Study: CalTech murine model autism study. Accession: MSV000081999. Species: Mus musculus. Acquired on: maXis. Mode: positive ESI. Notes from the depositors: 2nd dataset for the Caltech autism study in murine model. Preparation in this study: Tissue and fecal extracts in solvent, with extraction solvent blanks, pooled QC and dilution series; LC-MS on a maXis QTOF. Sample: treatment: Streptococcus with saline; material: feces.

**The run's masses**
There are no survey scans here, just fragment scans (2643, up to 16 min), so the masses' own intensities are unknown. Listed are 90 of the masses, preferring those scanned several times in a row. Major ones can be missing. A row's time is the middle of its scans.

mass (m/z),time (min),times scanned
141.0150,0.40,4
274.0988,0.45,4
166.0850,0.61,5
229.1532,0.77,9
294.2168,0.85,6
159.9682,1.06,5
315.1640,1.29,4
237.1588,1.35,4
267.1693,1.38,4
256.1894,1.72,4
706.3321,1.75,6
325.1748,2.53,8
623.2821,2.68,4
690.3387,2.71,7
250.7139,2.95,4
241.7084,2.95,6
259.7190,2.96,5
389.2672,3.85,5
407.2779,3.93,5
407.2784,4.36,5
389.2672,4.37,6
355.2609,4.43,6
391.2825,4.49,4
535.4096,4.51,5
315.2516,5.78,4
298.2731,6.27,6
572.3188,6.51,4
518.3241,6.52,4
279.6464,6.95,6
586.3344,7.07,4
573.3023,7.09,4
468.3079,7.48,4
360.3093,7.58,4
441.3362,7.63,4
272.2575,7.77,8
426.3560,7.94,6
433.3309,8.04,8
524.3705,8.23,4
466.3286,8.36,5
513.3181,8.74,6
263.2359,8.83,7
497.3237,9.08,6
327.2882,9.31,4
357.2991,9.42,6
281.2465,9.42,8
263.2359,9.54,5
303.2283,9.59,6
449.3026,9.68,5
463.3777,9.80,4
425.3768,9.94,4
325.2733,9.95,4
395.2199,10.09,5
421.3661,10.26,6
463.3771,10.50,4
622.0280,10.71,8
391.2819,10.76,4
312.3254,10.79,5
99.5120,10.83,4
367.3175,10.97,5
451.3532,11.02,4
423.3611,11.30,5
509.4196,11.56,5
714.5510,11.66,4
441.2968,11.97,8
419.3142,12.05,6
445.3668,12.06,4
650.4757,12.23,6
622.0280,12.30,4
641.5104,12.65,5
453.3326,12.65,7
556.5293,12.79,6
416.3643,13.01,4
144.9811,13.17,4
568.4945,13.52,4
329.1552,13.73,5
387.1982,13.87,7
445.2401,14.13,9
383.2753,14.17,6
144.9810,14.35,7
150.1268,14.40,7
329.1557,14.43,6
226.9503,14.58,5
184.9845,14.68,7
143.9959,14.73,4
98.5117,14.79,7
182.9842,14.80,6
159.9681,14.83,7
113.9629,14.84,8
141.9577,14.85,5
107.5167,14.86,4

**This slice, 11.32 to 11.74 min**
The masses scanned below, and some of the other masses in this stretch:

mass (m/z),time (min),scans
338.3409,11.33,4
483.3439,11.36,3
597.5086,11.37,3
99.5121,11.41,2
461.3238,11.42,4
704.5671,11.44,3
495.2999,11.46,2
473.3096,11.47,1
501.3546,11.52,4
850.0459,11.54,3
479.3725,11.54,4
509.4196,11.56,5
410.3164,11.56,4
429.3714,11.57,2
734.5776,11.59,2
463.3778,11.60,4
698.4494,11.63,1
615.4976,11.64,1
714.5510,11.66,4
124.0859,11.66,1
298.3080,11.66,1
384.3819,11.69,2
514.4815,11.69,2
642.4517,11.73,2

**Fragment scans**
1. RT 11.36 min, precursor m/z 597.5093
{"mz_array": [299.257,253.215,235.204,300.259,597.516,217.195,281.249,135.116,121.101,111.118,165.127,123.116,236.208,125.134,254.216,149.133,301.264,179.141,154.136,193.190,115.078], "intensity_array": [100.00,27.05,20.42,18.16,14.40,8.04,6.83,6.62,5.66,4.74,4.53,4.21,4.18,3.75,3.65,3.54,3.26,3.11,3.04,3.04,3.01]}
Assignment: Tentative composition C36H69O6+. (p = 0.81).
Peaks: 121.101 C9H13+ | 123.116 C9H15+ | 135.116 C10H15+ | 165.127 C11H17O+ | 235.204 C16H27O+ | 253.215 C16H29O2+ | 299.257 C18H35O3+

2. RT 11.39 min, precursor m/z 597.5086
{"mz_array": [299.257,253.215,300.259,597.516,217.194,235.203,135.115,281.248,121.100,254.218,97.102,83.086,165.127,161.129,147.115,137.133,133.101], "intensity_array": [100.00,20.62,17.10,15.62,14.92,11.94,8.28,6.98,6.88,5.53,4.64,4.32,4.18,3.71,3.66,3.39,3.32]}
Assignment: Tentative composition C36H69O6+. (p = 0.81).
Peaks: 83.086 C6H11+ | 121.100 C9H13+ | 165.127 C11H17O+ | 217.194 C16H25+ | 235.203 C16H27O+ | 253.215 C16H29O2+ | 299.257 C18H35O3+

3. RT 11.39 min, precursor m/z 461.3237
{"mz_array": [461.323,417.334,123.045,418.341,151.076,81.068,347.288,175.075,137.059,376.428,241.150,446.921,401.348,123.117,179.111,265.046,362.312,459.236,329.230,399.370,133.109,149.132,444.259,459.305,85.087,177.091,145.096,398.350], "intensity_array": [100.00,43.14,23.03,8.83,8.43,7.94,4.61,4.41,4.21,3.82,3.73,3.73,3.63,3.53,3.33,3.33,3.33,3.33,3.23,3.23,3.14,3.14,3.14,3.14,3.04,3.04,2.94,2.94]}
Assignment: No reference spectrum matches. No formula scored well. Mass differences fit CO2 to 417.334. By mass alone: 149.132 C11H17+, 145.096 C6H13N2O2+.

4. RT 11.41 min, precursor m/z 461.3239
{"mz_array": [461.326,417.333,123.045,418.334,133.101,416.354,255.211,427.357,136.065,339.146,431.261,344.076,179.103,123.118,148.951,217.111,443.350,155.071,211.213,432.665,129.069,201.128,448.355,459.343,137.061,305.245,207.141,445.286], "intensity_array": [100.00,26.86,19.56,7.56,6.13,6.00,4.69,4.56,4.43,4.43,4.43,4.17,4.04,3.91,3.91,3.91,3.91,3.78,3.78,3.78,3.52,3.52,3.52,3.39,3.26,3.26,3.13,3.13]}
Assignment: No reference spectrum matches. No formula scored well. Mass differences fit CO2 to 417.333. By mass alone: 133.101 C10H13+, 129.069 C10H9+.

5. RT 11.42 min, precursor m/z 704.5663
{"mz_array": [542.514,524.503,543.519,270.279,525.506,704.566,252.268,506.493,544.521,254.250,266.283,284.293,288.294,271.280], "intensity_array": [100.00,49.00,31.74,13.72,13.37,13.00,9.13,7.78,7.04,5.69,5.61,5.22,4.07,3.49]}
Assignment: Likely formula C39H77NO9 ([M+H]+, ion C39H78NO9+). (p = 0.92). Likely class: Sphingolipids.
Peaks: 252.268 C17H34N+ | 266.283 C18H36N+ | 270.279 C17H36NO+ | 284.293 C18H38NO+ | 506.493 C33H64NO2+ | 524.503 C33H66NO3+ | 542.514 C33H68NO4+ | 704.566 C39H78NO9+ precursor

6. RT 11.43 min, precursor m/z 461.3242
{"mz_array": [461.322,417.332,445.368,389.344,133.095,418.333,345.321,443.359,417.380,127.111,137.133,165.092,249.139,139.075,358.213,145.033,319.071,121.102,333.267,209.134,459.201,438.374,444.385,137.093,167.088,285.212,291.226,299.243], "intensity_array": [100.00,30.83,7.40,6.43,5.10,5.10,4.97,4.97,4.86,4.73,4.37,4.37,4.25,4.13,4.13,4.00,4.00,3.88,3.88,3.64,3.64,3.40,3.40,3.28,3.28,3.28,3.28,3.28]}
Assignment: Tentative composition C28H45O5+. The call may need more than this one scan.

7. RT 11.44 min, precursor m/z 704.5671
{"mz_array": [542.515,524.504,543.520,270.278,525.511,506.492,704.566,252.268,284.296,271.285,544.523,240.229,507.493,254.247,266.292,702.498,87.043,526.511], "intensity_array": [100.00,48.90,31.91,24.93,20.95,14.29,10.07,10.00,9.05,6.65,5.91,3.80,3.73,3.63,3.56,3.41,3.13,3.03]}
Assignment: Likely formula C39H77NO9 ([M+H]+, ion C39H78NO9+). (p = 0.91). Likely class: Sphingolipids.
Peaks: 252.268 C17H34N+ | 270.278 C17H36NO+ | 506.492 C33H64NO2+ | 524.504 C33H66NO3+ | 542.515 C33H68NO4+ | 704.566 C39H78NO9+ precursor

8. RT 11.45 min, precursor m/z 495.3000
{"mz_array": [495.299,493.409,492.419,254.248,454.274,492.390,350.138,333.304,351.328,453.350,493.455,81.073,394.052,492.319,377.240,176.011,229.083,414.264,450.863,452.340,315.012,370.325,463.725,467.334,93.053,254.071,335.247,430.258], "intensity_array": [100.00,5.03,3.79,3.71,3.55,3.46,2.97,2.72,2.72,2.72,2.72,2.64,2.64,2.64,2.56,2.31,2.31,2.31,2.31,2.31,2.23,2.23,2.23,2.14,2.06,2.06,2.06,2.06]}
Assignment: Tentative composition C29H45NaO3P+. Another ion of the same compound would help confirm this.

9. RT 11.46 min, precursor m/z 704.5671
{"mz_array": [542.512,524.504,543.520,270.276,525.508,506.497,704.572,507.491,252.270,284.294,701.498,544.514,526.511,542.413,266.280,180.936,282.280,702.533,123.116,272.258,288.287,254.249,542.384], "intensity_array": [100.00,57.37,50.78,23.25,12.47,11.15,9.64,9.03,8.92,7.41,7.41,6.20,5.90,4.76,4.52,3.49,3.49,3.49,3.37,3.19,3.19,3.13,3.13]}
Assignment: Likely formula C39H77NO9 ([M+H]+, ion C39H78NO9+). (p = 0.90).
Peaks: 284.294 C18H38NO+ | 507.491 C37H63+ | 524.504 C33H66NO3+ | 542.512 C33H68NO4+

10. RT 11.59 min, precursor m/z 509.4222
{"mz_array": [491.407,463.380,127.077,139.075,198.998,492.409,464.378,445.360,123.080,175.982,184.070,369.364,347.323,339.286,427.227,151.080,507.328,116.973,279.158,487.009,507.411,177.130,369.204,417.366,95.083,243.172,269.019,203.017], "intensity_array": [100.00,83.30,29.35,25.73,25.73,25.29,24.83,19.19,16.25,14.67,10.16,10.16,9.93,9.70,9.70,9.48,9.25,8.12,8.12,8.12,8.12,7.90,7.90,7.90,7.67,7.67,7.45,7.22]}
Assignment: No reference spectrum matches. No formula scored well. Mass differences fit C2H6O to 463.380.

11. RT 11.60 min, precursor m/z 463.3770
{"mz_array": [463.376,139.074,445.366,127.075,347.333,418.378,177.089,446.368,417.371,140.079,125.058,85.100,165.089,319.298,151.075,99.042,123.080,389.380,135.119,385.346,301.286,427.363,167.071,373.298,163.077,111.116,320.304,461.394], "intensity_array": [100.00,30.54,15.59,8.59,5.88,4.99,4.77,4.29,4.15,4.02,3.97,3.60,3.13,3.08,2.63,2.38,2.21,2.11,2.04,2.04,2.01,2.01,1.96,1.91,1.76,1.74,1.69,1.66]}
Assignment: The ion is C29H51O4+. (p = 0.99).
Peaks: 85.100 C6H13+ | 111.116 C8H15+ | 123.080 C8H11O+ | 125.058 C7H9O2+ | 127.075 C7H11O2+ | 139.074 C8H11O2+ | 151.075 C9H11O2+ | 177.089 C11H13O2+ | 301.286 C22H37+ | 319.298 C22H39O+ | 385.346 C27H45O+ (loss of C2H6O3) | 417.371 C28H49O2+ (loss of CH2O2) | 418.378 C28H50O2+• | 445.366 C29H49O3+ (loss of H2O) | 463.376 C29H51O4+ precursor

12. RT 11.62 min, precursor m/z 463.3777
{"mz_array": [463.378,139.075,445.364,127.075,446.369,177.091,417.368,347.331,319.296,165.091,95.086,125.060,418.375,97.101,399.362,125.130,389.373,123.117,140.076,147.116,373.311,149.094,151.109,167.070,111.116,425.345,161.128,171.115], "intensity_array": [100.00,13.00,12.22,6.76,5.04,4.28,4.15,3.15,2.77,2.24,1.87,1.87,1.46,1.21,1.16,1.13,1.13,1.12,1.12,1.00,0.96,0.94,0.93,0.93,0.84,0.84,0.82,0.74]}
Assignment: Likely formula C29H50O4 ([M+H]+, ion C29H51O4+). (p = 0.85).
Peaks: 95.086 C7H11+ | 97.101 C7H13+ | 111.116 C8H15+ | 125.060 C7H9O2+ | 127.075 C7H11O2+ | 139.075 C8H11O2+ | 147.116 C11H15+ | 167.070 C9H11O3+ | 177.091 C11H13O2+ | 347.331 C24H43O+ | 399.362 C28H47O+ (loss of CH2O2 + H2O) | 445.364 C29H49O3+ (loss of H2O) | 463.378 C29H51O4+ precursor
Possible structures for C29H50O4 [M+H]+ (probability): Alpha-Tocospiro A, CC(=O)C1(O)C(C)=C(C)C(=O)C12CCC(C)(CCCC(C)CCCC(C)CCCC(C)C)O2 0.15 | CC(=O)C12OC(C)(CCCC(C)CCCC(C)CCCC(C)C)CCC1(O)C(=O)C(C)=C2C 0.09 | CC1=C(CCC(C)(O)CCCC(C)CCCC(C)CCCC(C)C)C(=O)C2(C)OC2(C)C1=O 0.05 | CC1=C(C)C(=O)C2(C)OC(C)(CCCC(C)CCCC(C)CCCC(C)C)CCC2(O)C1=O 0.04 | CC1=C(C)C(=O)C2(CCC(C)(O)CCCC(C)CCCC(C)CCCC(C)C)OC2(C)C1=O 0.04 | something else 0.63

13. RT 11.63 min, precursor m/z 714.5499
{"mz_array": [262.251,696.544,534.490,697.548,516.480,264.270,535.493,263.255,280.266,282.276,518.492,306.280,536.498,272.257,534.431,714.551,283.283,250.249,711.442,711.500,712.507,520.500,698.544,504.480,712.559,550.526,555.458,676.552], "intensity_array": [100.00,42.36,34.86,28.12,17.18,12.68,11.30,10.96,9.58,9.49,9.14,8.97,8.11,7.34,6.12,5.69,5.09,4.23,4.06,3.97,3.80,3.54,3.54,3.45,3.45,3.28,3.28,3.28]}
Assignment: Tentative composition C40H76NO9+. A better scan would help confirm this.

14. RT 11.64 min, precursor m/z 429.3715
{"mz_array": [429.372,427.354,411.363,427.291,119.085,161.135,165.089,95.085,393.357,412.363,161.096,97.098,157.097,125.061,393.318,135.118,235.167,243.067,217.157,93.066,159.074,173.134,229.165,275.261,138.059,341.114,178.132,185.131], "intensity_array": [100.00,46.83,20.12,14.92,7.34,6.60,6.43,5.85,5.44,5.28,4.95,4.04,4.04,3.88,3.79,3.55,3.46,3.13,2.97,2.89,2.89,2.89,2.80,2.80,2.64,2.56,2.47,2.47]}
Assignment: The ion is C29H49O2+.

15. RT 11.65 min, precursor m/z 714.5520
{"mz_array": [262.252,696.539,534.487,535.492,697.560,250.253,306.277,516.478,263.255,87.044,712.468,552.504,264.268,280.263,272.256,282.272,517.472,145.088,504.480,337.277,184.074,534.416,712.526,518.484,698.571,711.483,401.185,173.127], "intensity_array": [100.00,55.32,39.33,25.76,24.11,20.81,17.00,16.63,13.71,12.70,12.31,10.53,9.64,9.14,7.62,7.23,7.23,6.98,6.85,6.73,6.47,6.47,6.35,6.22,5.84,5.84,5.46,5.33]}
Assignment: Likely the lipid HexCer 34:2;O3 (C40H75NO9, [M+H]+). (p = 0.75).
Peaks: 87.044 C4H7O2+ | 262.252 C18H32N+ | 264.268 C18H34N+ | 272.256 C16H34NO2+ | 280.263 C18H34NO+ | 306.277 C20H36NO+ | 517.472 C38H61+ | 534.487 C34H64NO3+ | 696.539 C40H74NO8+ (loss of H2O)

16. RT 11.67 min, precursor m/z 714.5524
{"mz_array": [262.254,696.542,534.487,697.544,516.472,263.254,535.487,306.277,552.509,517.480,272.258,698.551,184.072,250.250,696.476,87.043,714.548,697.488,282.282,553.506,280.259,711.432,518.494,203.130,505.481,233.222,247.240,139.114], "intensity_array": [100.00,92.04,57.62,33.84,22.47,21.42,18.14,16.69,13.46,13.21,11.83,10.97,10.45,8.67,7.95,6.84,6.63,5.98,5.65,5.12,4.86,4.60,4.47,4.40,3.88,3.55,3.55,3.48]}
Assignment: The ion is C40H76NO9+.

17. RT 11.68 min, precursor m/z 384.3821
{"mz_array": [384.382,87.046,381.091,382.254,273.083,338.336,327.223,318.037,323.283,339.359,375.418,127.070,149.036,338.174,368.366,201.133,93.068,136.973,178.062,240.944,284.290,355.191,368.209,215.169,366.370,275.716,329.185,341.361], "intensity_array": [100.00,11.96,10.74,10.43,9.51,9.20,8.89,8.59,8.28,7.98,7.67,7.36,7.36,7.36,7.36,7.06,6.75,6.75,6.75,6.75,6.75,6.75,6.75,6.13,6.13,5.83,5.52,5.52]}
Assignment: Tentative composition C24H50NO2+.

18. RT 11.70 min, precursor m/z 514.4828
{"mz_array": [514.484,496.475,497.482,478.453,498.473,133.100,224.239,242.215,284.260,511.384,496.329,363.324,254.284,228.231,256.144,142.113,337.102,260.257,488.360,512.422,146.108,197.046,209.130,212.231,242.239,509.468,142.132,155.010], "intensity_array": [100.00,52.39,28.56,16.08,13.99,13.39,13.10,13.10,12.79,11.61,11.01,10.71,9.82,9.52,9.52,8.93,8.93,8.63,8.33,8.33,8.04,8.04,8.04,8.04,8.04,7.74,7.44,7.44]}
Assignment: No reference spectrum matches. No formula scored well. By mass alone: 142.132 C7H16N3+, 133.100 C10H13+.

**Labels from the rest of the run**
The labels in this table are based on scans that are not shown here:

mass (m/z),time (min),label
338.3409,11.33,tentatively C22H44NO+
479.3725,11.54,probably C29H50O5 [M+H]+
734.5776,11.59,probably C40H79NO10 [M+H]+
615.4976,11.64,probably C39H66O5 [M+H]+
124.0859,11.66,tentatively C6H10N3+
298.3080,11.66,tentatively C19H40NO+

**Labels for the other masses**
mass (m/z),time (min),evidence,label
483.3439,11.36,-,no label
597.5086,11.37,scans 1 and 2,tentatively C36H69O6+
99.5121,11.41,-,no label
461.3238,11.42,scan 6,tentatively C28H45O5+
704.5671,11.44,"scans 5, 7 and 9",probably C39H77NO9 [M+H]+
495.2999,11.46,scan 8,tentatively C29H45NaO3P+
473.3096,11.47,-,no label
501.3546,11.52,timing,probably [M+Na]+ of the molecule that gives 479.3725 (C29H50O5)
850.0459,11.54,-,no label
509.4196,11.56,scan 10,no label
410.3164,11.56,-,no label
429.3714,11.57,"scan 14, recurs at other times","probably C29H49O2+ (perhaps background, or a peak's tail)"
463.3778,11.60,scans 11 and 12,probably C29H50O4 [M+H]+
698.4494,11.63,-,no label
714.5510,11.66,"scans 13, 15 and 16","likely HexCer 34:2;O3, C40H75NO9 [M+H]+"
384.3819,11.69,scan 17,tentatively C24H50NO2+
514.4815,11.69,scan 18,no label
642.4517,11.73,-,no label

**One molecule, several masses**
- At 11.54 min, 2 masses probably come from one molecule, C29H50O5: 479.3725 [M+H]+ and 501.3546 [M+Na]+.